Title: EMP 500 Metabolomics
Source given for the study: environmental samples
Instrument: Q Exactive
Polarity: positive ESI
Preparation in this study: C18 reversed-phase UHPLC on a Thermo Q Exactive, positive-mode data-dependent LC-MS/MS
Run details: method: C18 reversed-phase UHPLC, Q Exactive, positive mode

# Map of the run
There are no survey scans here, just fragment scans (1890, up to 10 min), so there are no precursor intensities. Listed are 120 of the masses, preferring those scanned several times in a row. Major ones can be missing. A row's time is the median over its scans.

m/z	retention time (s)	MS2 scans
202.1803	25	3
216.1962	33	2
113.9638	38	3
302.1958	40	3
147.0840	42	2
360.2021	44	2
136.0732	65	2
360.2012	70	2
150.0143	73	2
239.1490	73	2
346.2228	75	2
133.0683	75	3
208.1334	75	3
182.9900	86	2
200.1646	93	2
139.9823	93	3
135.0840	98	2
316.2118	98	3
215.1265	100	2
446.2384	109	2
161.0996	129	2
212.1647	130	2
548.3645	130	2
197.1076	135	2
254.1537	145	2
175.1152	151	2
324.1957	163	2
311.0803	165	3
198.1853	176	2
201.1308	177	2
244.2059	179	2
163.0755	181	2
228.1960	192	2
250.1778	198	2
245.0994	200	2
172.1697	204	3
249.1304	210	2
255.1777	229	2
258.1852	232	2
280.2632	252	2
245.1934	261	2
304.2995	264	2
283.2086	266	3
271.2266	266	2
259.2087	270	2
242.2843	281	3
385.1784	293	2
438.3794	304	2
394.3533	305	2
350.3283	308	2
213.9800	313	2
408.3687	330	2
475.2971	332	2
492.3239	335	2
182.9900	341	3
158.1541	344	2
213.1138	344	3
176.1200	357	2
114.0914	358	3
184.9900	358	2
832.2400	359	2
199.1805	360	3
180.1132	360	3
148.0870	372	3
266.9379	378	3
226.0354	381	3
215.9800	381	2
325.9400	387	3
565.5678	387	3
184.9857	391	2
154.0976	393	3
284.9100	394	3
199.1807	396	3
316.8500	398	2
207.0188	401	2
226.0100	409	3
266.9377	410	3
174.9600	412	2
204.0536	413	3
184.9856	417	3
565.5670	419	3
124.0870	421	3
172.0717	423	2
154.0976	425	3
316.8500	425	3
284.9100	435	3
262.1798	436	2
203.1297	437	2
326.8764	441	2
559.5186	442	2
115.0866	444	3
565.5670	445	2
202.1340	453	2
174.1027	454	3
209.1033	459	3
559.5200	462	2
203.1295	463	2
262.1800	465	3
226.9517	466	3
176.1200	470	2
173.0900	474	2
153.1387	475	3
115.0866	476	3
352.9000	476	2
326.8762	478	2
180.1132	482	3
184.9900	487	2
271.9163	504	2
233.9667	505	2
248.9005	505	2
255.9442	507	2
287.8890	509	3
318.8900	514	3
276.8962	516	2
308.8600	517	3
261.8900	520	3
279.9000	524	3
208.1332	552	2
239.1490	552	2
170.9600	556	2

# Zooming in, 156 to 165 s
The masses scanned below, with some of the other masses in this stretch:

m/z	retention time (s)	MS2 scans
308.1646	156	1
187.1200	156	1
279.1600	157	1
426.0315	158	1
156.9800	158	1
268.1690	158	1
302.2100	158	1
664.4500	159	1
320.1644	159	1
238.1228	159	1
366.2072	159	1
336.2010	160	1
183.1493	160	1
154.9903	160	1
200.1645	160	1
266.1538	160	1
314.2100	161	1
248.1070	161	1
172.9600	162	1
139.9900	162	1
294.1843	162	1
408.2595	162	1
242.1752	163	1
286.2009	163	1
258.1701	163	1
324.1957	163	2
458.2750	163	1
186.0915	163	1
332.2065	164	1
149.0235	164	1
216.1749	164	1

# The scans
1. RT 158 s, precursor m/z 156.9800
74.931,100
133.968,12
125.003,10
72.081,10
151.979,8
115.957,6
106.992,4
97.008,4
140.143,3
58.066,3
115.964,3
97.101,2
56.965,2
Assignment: Reads as inorganic or metal-containing ion. (p = 0.80)

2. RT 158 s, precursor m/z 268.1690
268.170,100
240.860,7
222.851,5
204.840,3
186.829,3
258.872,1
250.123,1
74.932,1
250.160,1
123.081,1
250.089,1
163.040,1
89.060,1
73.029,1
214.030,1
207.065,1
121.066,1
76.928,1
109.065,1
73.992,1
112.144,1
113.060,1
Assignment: Best ion formula, uncertain: C18H22NO+. This scan alone may not settle the call.

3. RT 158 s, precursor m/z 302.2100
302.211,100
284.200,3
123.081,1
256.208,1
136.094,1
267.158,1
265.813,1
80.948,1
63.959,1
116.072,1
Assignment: Neutral losses: H2O to 284.200. Tentative formulas, best first: C19H28NO2+ 0.79. The first would be C19H27NO2 as [M+H]+. Under C19H28NO2+: assigned ions: 284.200 C19H26NO+, 256.208 C18H26N+, 123.081 C8H11O+. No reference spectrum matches.

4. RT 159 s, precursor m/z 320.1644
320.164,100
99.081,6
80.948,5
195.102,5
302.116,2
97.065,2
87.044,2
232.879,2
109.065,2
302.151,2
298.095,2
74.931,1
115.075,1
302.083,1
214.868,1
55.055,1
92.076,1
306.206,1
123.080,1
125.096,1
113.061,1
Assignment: By mass alone: 87.044 C4H7O2+, 55.055 C4H7+. No confident formula. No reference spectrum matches.

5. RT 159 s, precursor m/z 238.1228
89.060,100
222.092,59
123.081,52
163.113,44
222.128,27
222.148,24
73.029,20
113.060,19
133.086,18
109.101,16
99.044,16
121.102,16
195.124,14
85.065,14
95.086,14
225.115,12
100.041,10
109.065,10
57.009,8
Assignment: Best ion formula, uncertain: C16H16NO+. Another ion of the same compound would help confirm this.

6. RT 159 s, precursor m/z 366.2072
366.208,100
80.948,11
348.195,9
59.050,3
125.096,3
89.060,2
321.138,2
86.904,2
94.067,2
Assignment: By mass alone: 89.060 C4H9O2+, 59.050 C3H7O+. Commonly read as 89.060 (polyethylene glycol unit), though other structures fit. No confident formula. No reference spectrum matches.

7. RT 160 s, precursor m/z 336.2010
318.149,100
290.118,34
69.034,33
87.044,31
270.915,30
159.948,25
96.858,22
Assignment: By mass alone: 87.044 C4H7O2+, 69.034 C4H5O+. No confident formula. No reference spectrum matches.

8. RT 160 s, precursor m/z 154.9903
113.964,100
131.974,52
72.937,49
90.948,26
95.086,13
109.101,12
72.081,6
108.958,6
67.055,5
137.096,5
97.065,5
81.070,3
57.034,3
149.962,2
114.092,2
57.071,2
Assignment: Reads as inorganic or metal-containing ion. (p = 0.80)

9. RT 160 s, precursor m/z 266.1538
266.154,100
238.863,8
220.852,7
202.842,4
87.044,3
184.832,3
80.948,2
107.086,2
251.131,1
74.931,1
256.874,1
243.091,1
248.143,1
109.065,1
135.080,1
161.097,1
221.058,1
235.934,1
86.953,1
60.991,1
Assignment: Best ion formula, uncertain: C18H20NO+. This scan alone may not settle the call.

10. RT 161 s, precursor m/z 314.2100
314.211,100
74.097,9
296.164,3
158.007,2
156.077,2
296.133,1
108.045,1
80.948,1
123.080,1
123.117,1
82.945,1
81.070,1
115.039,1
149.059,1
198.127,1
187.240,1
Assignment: Best ion formula, uncertain: C20H28NO2+. This scan alone may not settle the call. (p = 0.87).
Assigned peaks:
- 314.211 = C20H28NO2+ precursor
- 149.059 = C9H9O2+
- 123.117 = C9H15+
- 123.080 = C8H11O+
- 108.045 = C6H6NO+
- 81.070 = C6H9+
- 74.097 = C4H12N+
Possible structures for C20H27NO2 [M+H]+ (probability):
- Oxilorphan, Oc1ccc2c(c1)C13CCCCC1(O)C(C2)N(CC1CC1)CC3 (15%)
- other (85%)

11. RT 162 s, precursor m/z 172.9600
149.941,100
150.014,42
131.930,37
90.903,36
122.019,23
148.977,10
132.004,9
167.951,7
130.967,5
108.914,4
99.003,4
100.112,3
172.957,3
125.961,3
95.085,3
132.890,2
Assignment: Reads as inorganic or metal-containing ion. (p = 0.80)

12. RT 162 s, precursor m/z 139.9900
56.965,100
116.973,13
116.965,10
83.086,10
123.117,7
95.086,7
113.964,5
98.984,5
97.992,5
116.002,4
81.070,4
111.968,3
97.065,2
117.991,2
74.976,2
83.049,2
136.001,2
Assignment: Reads as inorganic or metal-containing ion. (p = 0.80)

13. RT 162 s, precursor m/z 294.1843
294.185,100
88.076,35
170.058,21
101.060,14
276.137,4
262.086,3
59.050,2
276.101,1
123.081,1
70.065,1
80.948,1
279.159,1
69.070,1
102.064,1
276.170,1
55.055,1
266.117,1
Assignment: Best ion formula, uncertain: C20H24NO+. This scan alone may not settle the call.

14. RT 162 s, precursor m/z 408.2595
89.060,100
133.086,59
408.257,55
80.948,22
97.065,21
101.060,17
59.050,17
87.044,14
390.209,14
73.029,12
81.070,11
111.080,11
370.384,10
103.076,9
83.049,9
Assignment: Best ion formula, uncertain: C19H38NO8+. (p = 0.73).
Assigned peaks:
- 408.257 = C19H38NO8+ precursor
- 133.086 = C6H13O3+
- 111.080 = C7H11O+
- 103.076 = C5H11O2+
- 101.060 = C5H9O2+
- 97.065 = C6H9O+
- 89.060 = C4H9O2+
- 87.044 = C4H7O2+
- 83.049 = C5H7O+
- 81.070 = C6H9+
- 73.029 = C3H5O2+
- 59.050 = C3H7O+

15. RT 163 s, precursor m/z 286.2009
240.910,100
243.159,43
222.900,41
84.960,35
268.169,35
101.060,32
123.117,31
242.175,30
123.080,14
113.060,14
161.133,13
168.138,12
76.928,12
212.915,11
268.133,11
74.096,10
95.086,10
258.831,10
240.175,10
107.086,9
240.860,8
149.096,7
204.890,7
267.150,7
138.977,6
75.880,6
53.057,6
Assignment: Best ion formula, uncertain: C15H28NO4+. This scan alone may not settle the call.

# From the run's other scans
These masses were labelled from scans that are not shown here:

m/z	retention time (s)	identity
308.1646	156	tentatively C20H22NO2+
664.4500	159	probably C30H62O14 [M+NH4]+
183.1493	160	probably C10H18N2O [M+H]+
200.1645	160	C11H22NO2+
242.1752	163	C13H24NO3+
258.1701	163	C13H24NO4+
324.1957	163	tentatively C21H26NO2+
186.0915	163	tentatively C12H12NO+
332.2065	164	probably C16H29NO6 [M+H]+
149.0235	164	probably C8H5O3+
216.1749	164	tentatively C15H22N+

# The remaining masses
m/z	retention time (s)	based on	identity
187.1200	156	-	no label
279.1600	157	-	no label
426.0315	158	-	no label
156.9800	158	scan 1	probably an inorganic or metal-containing ion
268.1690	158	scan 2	tentatively C18H22NO+
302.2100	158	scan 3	no label
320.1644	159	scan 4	no label
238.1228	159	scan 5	tentatively C16H16NO+
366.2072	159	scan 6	no label
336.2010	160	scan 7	no label
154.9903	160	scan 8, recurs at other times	probably an inorganic or metal-containing ion (perhaps background, or a peak's tail)
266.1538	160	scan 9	tentatively C18H20NO+
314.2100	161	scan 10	tentatively C20H28NO2+
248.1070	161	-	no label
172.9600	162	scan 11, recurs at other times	probably an inorganic or metal-containing ion (perhaps background, or a peak's tail)
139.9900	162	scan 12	probably an inorganic or metal-containing ion
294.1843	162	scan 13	tentatively C20H24NO+
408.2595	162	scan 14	tentatively C19H38NO8+
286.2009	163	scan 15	tentatively C15H28NO4+
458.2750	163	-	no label